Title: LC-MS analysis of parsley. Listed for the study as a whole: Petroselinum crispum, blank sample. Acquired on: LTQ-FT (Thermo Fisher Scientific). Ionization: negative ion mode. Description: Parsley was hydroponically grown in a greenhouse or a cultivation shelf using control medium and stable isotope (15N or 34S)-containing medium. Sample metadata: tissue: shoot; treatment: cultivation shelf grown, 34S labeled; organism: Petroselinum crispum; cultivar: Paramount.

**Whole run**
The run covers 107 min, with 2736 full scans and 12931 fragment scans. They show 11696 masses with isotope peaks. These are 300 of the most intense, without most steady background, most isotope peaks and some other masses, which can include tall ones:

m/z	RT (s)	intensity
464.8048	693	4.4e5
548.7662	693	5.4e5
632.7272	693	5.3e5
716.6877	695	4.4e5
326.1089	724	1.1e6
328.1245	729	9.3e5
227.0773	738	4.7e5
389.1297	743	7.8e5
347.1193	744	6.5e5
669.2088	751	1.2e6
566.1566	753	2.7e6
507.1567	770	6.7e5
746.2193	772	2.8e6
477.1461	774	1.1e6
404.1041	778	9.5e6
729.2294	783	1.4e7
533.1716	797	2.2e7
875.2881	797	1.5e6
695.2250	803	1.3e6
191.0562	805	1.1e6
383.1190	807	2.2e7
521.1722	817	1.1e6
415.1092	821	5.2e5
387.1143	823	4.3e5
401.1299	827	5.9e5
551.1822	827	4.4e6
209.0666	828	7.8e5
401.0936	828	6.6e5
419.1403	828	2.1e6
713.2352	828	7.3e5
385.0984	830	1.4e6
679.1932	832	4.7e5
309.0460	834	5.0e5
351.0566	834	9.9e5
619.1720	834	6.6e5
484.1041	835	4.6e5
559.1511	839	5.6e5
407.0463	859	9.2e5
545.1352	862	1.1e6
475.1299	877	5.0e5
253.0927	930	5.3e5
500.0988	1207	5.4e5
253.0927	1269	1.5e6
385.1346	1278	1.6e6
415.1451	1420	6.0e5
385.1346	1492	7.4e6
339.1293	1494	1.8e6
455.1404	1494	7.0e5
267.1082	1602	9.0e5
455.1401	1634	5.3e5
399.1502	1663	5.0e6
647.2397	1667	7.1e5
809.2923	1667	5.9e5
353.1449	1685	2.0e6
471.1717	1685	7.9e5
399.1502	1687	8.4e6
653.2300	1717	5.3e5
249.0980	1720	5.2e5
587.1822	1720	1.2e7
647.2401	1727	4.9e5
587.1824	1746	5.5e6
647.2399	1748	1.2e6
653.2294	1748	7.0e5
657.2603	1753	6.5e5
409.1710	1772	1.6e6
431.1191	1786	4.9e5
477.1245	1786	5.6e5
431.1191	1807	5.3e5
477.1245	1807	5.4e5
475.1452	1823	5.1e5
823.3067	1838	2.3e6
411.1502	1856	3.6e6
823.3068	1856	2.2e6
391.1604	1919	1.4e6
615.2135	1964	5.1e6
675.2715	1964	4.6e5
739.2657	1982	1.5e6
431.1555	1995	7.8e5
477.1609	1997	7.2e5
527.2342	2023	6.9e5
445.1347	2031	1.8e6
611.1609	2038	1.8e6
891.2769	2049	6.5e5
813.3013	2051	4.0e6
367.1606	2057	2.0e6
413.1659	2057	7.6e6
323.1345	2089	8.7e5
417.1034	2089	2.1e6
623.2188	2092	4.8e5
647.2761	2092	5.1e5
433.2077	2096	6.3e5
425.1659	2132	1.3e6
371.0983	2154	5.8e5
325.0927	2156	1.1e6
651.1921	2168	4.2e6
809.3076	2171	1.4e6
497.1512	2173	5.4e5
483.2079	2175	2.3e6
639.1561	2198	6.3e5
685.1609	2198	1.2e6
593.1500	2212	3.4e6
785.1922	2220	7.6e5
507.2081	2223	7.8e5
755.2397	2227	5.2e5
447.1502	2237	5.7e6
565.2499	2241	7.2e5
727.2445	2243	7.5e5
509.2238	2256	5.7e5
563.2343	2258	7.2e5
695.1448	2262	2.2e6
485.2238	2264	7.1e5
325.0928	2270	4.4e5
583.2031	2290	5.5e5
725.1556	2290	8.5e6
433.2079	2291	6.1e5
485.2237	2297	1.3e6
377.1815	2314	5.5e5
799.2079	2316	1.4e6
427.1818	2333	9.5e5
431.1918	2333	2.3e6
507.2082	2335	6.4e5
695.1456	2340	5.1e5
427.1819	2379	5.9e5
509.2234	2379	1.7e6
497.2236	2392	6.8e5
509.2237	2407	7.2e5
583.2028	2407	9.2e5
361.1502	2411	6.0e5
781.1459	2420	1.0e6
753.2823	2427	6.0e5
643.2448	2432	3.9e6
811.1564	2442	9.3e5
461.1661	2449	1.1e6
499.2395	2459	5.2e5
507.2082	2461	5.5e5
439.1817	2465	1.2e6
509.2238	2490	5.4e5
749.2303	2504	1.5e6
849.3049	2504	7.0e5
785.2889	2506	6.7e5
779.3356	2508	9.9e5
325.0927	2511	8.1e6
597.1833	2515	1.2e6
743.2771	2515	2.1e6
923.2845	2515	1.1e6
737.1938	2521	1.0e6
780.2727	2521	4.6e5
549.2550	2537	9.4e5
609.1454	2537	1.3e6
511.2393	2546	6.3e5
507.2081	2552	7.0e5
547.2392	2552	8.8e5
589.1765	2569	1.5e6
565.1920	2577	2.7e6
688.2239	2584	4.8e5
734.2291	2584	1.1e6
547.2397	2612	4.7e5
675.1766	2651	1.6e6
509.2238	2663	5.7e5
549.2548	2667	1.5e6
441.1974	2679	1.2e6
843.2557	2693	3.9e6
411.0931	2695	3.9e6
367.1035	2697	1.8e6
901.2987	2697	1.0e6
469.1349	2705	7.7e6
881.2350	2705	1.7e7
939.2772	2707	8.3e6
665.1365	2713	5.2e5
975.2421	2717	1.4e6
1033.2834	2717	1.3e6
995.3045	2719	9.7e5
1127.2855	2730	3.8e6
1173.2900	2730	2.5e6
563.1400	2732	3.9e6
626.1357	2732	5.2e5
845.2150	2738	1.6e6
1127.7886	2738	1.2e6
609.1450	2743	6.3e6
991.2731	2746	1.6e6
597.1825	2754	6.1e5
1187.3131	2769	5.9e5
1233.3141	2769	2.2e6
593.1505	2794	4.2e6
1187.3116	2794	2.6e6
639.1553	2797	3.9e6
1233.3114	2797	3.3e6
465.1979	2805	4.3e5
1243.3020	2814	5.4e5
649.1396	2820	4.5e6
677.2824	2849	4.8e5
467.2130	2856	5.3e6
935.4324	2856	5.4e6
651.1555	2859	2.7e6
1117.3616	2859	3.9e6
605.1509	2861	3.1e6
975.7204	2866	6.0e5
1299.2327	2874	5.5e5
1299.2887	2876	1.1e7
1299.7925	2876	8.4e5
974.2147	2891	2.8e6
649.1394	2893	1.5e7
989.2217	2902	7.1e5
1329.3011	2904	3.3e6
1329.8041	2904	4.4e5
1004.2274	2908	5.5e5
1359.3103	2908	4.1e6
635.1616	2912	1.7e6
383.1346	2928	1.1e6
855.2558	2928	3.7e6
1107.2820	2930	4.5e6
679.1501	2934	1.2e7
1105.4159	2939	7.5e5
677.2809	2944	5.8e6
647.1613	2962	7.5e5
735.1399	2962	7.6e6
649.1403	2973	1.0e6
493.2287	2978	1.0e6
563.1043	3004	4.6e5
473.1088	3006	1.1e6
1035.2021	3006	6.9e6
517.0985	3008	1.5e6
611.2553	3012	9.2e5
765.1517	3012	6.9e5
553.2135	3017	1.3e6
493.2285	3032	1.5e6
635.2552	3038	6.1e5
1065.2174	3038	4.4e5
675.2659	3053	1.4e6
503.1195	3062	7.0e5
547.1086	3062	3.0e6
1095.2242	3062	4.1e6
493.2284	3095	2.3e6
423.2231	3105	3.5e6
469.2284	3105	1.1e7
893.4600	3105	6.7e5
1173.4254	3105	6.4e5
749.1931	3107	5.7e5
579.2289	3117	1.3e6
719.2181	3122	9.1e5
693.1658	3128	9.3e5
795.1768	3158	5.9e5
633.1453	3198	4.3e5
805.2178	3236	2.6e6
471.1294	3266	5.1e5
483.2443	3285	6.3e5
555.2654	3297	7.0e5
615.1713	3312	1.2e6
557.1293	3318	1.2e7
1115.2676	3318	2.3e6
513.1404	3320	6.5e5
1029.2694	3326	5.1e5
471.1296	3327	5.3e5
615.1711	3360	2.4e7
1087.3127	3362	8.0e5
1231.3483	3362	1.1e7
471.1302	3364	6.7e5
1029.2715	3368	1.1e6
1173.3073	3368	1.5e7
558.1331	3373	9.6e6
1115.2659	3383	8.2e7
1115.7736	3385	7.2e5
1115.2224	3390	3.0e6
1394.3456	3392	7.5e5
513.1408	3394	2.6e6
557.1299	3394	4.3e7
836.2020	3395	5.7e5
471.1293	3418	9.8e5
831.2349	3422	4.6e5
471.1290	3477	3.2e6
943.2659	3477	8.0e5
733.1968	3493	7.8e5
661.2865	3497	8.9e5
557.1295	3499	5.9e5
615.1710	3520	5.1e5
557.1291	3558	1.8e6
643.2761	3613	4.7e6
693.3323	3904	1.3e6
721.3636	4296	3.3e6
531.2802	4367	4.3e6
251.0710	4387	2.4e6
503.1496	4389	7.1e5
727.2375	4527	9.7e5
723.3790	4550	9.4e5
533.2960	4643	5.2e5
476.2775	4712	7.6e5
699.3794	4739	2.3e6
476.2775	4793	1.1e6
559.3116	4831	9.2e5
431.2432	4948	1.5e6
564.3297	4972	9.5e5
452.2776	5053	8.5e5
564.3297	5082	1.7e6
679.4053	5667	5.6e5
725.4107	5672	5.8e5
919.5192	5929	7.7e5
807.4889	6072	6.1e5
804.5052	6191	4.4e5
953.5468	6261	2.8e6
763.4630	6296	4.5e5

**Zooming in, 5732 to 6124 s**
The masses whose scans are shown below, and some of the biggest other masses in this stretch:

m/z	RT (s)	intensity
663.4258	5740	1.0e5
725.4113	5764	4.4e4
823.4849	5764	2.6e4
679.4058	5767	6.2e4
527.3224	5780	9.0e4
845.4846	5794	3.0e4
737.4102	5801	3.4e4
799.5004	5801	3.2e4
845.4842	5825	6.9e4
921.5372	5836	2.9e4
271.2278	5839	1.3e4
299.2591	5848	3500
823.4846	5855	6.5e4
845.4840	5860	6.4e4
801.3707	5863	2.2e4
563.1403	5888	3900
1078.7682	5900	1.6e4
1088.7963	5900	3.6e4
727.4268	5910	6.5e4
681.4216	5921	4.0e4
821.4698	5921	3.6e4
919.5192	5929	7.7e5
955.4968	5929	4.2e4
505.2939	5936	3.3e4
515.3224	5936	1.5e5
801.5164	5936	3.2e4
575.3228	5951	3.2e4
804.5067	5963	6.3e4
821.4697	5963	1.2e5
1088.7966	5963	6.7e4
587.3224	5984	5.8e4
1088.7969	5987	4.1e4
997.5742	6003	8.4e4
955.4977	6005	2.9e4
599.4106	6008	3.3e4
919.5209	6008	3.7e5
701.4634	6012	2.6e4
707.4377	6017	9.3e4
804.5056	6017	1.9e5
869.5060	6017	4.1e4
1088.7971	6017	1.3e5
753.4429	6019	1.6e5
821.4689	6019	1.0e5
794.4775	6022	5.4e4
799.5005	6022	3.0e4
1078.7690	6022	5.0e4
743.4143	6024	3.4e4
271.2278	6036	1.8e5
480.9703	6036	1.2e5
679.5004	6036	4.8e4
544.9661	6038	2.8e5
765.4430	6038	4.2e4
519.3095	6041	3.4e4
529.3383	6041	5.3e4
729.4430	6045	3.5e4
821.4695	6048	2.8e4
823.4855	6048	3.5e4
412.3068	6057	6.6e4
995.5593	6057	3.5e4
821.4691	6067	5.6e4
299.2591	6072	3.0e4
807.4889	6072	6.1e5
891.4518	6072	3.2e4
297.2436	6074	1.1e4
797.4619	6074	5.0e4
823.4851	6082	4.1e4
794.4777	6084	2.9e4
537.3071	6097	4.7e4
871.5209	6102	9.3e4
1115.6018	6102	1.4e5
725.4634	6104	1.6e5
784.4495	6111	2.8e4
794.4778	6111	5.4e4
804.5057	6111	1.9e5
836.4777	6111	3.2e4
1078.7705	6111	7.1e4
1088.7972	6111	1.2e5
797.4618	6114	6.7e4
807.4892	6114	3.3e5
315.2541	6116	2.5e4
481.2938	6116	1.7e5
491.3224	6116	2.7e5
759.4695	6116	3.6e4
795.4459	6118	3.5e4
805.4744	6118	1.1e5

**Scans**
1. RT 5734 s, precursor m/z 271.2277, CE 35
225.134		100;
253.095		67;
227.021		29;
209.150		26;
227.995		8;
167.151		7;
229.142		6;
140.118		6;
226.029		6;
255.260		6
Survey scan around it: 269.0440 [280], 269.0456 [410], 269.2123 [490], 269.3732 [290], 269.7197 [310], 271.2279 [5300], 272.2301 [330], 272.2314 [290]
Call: Best ion formula, uncertain: C16H31O3-. Much of the strong signal is not assigned to this ion.

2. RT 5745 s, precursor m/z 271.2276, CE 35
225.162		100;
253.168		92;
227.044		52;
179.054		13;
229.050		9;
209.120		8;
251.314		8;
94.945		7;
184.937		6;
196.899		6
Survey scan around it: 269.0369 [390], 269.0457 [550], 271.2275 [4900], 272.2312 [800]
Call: Best ion formula, uncertain: C16H31O3-. Much of the strong signal is not assigned to this ion.

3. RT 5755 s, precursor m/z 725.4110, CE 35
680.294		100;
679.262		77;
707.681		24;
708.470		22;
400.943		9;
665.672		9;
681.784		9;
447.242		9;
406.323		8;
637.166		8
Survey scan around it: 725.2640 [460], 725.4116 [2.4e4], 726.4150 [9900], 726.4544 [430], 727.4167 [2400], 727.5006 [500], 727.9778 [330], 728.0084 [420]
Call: Best ion formula, uncertain: C38H61O13-. Much of the strong signal is not assigned to this ion.

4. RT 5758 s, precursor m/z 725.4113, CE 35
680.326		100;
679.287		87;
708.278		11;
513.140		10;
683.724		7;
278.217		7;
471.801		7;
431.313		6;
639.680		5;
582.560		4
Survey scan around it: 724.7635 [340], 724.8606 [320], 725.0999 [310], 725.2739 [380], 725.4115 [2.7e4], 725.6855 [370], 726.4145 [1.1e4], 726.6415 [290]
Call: Best ion formula, uncertain: C38H61O13-. Much of the strong signal is not assigned to this ion.

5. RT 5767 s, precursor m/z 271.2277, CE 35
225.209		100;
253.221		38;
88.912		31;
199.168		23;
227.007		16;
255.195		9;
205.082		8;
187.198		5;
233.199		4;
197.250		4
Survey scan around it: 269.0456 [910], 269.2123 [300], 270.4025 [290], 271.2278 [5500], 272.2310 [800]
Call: Best ion formula, uncertain: C16H31O3-. Much of the strong signal is not assigned to this ion.

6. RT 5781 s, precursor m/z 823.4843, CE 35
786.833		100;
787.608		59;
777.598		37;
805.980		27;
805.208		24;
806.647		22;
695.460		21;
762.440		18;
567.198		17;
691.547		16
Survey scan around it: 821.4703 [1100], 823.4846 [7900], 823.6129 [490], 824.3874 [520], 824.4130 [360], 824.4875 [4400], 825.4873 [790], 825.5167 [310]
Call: Best ion formula, uncertain: C44H71O14-. Much of the strong signal is not assigned to this ion.

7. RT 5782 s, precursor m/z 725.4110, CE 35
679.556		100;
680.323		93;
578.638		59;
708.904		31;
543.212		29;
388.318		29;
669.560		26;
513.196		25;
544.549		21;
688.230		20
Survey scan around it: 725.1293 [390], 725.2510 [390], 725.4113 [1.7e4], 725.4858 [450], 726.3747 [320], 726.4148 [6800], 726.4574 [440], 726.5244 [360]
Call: Best ion formula, uncertain: C38H61O13-. Much of the strong signal is not assigned to this ion.

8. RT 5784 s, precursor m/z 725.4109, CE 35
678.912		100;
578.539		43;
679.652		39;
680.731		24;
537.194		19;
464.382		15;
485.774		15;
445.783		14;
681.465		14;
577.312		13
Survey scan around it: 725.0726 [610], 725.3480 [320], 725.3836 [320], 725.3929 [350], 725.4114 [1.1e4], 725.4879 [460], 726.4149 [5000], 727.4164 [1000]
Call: Best ion formula, uncertain: C38H61O13-. Much of the strong signal is not assigned to this ion.

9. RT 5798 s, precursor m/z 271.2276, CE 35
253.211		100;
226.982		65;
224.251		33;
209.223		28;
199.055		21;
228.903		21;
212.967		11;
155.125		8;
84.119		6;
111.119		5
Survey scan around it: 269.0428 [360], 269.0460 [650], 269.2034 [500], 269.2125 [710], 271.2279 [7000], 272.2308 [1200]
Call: Best ion formula, uncertain: C16H31O3-. Much of the strong signal is not assigned to this ion.

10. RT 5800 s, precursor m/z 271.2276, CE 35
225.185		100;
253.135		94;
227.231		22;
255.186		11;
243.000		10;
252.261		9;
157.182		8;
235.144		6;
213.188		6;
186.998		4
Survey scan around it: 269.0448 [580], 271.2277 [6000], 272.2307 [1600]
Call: Losses from the precursor: C2H6O to 225.185. Best ion formula, uncertain: C16H31O3-. Much of the strong signal is not assigned to this ion.

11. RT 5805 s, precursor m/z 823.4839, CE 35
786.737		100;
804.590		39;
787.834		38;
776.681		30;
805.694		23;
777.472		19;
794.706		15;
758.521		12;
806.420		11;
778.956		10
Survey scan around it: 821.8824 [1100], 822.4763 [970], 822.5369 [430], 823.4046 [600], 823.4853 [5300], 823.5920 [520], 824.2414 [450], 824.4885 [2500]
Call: Best ion formula, uncertain: C44H71O14-. Much of the strong signal is not assigned to this ion.

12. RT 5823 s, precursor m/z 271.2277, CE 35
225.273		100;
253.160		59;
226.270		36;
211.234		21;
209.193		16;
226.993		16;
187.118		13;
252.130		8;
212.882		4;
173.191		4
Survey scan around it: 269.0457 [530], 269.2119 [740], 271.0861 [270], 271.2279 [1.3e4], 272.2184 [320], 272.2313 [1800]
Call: Best ion formula, uncertain: C16H31O3-. This scan alone may not settle the call. Much of the strong signal is not assigned to this ion.

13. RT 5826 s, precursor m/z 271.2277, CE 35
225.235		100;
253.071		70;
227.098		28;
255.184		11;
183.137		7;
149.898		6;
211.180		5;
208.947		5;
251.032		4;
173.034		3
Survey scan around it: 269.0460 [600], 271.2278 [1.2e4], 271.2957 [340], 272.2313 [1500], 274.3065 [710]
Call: Best ion formula, uncertain: C16H31O3-. This scan alone may not settle the call. Much of the strong signal is not assigned to this ion.

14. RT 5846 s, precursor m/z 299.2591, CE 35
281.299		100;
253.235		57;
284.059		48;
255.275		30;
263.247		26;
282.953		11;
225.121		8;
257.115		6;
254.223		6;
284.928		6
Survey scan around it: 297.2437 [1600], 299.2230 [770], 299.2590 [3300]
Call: Best ion formula, uncertain: C18H35O3-. Much of the strong signal is not assigned to this ion.

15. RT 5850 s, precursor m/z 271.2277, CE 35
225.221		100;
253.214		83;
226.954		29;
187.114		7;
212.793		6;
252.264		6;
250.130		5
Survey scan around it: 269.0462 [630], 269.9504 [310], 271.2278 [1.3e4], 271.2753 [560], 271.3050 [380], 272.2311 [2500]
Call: Best ion formula, uncertain: C16H31O3-.

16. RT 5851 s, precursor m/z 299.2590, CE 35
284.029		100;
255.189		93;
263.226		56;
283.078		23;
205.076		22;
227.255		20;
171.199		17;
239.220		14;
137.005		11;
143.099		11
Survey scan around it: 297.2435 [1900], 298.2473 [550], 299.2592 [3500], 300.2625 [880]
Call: Best ion formula, uncertain: C18H35O3-. Much of the strong signal is not assigned to this ion.

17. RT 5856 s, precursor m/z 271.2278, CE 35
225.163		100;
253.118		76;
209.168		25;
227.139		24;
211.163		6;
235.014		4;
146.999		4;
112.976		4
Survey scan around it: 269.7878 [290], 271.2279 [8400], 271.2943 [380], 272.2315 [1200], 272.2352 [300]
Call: Best ion formula, uncertain: C16H31O3-. Much of the strong signal is not assigned to this ion.

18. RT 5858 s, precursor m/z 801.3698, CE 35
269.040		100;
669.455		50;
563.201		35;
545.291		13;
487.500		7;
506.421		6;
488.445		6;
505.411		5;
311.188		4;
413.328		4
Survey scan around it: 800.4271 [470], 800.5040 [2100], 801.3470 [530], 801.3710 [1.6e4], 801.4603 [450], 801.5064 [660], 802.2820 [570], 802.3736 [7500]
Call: Best ion formula, uncertain: C42H57O15-. Estimated probability 0.54.

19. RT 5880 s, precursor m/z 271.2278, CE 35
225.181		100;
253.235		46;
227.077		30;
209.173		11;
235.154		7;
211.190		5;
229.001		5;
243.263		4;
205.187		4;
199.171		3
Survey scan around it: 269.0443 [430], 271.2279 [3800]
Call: Best ion formula, uncertain: C16H31O3-. Much of the strong signal is not assigned to this ion.

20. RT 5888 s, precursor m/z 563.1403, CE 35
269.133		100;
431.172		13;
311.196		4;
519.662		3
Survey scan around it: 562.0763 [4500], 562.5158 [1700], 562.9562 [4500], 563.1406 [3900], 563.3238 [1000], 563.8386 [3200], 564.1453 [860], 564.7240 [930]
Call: Best ion formula, uncertain: C26H27O14-. Estimated probability 0.53. The spectrum may be mixed.
Candidates for C26H28O14 [M-H]-, with the chance of each:
- 0.11 Schaftoside, O=c1cc(-c2ccc(O)cc2)oc2c(C3OCC(O)C(O)C3O)c(O)c(C3OC(CO)C(O)C(O)C3O)c(O)c12
- 0.03 Apiin, O=c1cc(-c2ccc(O)cc2)oc2cc(OC3OC(CO)C(O)C(O)C3OC3OCC(O)(CO)C3O)cc(O)c12
- 0.86 other

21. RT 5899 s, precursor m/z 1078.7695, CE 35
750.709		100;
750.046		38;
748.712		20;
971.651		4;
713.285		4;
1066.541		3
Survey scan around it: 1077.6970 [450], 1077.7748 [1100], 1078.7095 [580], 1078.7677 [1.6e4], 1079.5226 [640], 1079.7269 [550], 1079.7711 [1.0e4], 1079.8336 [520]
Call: Tentatively the lipid PS 53:5 (C59H106NO10P, [M+CH3COO]-). Estimated probability 0.55.

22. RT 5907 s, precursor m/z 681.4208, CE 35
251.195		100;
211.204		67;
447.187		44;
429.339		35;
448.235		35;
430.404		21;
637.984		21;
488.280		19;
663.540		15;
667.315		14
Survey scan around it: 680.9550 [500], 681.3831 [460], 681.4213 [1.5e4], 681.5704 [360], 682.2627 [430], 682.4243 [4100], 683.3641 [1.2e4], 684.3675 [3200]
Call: Fragments: 447.187 C20H31O11-, 429.339 C28H45O3-. Best ion formula, uncertain: C37H61O11-. Much of the strong signal is not assigned to this ion.

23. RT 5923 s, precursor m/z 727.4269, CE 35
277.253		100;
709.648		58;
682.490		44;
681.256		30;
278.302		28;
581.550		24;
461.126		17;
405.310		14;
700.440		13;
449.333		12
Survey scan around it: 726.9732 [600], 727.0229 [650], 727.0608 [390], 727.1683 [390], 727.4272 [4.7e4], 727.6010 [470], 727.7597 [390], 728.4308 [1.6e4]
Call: Best ion formula, uncertain: C38H63O13-. Much of the strong signal is not assigned to this ion.

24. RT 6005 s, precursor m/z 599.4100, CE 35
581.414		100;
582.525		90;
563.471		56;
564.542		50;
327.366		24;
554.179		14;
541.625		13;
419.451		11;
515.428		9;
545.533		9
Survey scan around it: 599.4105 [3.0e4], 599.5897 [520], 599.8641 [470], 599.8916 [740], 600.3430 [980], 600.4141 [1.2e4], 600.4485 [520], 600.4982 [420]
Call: Best ion formula, uncertain: C40H55O4-. Much of the strong signal is not assigned to this ion.

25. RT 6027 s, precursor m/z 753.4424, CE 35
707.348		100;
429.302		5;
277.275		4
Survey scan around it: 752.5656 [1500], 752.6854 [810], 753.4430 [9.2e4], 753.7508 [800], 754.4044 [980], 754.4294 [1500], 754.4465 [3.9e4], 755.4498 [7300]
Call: Best ion formula, uncertain: C40H65O13-. Much of the strong signal is not assigned to this ion.

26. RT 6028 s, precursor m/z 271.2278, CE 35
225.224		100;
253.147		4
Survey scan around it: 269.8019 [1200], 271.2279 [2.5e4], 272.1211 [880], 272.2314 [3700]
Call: Composition C16H31O3-; not identified further.

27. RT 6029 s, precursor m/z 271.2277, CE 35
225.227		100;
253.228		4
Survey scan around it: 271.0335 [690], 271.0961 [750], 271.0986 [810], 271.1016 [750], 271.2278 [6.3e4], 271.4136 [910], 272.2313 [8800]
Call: Best ion formula, uncertain: C16H31O3-. This scan alone may not settle the call. Much of the strong signal is not assigned to this ion.

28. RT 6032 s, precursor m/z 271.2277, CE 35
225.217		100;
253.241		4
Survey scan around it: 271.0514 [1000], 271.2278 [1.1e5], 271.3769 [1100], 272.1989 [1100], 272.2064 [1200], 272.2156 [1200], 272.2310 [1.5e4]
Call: Composition C16H31O3-; not identified further. This scan alone may not settle the call. Much of the strong signal is not assigned to this ion.

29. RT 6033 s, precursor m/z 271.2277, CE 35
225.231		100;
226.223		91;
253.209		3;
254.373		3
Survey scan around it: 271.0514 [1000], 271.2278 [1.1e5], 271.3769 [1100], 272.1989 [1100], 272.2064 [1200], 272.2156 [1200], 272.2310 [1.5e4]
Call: Best ion formula, uncertain: C16H31O3-. Much of the strong signal is not assigned to this ion.

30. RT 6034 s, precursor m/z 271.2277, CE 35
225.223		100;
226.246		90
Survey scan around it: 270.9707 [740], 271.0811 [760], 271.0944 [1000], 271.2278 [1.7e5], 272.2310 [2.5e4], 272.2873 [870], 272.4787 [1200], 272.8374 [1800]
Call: Losses from the precursor: CH2O2 to 225.223. Best ion formula, uncertain: C16H31O3-. This scan alone may not settle the call. Estimated probability 0.84.

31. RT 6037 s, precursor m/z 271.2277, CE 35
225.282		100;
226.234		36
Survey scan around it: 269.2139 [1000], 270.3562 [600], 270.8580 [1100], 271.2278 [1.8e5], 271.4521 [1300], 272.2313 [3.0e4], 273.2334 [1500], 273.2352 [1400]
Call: Best ion formula, uncertain: C16H31O3-. Much of the strong signal is not assigned to this ion.

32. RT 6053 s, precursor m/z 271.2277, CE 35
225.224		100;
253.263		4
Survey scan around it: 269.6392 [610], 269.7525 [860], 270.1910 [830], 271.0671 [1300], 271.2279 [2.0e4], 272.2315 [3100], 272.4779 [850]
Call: Composition C16H31O3-; not identified further.

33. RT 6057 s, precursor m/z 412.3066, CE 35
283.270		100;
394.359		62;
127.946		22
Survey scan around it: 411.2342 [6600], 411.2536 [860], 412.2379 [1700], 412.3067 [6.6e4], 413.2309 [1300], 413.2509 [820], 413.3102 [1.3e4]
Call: Best ion formula, uncertain: C23H42NO5-.

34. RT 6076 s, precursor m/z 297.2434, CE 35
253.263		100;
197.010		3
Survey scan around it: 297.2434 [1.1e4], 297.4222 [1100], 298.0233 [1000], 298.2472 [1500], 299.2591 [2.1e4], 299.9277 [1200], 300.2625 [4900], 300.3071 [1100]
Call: Best ion formula, uncertain: C18H33O3-. Much of the strong signal is not assigned to this ion.

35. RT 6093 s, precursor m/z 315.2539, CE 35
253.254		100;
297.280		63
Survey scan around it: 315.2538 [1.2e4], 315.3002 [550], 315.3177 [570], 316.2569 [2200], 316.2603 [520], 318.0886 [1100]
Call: Composition C18H35O4-; not identified further. Estimated probability 0.98. Likely class: Fatty Acyls.

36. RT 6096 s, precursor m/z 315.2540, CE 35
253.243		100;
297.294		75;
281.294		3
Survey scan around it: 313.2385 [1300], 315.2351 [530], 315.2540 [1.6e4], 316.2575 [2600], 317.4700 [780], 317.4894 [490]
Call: Best ion formula, uncertain: C18H35O4-. Much of the strong signal is not assigned to this ion.

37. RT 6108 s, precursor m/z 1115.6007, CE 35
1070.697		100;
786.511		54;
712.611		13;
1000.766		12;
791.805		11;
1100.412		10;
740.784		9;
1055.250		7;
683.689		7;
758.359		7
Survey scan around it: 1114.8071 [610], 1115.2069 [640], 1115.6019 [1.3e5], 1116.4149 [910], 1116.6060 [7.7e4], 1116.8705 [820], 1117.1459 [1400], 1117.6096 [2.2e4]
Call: Best ion formula, uncertain: C56H91O22-. Much of the strong signal is not assigned to this ion.

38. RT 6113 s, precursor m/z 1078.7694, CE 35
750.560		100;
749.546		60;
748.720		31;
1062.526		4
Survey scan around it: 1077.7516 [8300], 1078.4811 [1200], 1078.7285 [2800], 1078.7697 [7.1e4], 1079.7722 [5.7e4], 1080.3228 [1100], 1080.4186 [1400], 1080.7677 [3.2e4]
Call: Tentatively the lipid PS 53:5 (C59H106NO10P, [M+CH3COO]-). Estimated probability 0.57.

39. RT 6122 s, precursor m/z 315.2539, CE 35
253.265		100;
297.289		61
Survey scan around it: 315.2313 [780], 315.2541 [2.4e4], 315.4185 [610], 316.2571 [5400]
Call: Best ion formula, uncertain: C18H35O4-. Much of the strong signal is not assigned to this ion.

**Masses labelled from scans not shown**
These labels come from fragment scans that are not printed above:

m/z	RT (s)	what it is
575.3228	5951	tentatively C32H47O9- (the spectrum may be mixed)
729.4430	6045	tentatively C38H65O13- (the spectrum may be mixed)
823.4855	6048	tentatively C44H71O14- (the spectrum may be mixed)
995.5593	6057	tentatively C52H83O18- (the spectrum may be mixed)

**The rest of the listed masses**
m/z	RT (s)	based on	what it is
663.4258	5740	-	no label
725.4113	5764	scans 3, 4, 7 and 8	tentatively C38H61O13- (the spectrum may be mixed)
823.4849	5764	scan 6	tentatively C44H71O14- (the spectrum may be mixed)
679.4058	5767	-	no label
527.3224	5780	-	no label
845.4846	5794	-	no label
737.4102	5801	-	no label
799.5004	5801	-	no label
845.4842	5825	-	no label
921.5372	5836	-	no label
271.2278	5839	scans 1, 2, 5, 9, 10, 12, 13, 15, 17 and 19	tentatively C16H31O3- (the spectrum may be mixed)
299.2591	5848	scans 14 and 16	tentatively C18H35O3- (the spectrum may be mixed)
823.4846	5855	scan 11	tentatively C44H71O14- (the spectrum may be mixed)
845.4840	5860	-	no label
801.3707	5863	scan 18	tentatively C42H57O15-
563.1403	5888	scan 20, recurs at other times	tentatively C26H27O14- (the spectrum may be mixed) (perhaps background, or a peak's tail)
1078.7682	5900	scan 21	tentatively PS 53:5, C59H106NO10P [M+CH3COO]-
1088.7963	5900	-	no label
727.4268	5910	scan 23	tentatively C38H63O13- (the spectrum may be mixed)
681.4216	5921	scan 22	tentatively C37H61O11- (the spectrum may be mixed)
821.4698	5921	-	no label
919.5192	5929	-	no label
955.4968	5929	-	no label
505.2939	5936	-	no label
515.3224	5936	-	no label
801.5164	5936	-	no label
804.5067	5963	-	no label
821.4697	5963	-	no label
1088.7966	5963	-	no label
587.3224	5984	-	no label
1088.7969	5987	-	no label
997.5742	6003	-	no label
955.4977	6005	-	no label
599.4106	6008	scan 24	tentatively C40H55O4- (the spectrum may be mixed)
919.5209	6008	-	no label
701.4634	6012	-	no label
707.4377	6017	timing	probably [M-H]- of the molecule that gives 753.4429 (tentatively C39H64O11)
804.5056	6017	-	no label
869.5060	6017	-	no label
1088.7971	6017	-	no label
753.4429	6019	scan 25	tentatively C40H65O13- (the spectrum may be mixed), which with 707.4377 and 743.4143 fits [M+HCOO]- of C39H64O11
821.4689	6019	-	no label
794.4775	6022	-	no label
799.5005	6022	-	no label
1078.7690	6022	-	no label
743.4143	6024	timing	probably [M+Cl]- of the molecule that gives 753.4429 (tentatively C39H64O11)
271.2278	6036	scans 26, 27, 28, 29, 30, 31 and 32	probably C16H31O3-
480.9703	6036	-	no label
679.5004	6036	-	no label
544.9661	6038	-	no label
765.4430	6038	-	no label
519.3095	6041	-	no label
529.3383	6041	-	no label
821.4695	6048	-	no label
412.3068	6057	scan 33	tentatively C23H42NO5-
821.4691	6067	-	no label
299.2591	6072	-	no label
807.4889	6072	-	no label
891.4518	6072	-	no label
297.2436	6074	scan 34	tentatively C18H33O3- (the spectrum may be mixed)
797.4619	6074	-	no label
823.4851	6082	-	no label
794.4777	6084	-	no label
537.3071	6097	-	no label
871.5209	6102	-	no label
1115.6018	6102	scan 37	tentatively C56H91O22- (the spectrum may be mixed)
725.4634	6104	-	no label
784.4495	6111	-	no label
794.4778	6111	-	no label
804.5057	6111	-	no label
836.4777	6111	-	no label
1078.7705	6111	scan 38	tentatively PS 53:5, C59H106NO10P [M+CH3COO]-
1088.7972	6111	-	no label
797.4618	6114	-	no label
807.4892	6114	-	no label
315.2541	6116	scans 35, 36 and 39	C18H35O4-
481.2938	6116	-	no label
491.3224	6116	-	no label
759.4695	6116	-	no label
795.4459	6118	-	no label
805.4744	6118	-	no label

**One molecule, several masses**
- At 6019 s, 3 masses probably come from one molecule, C39H64O11: 753.4429 [M+HCOO]-, 707.4377 [M-H]- and 743.4143 [M+Cl]-.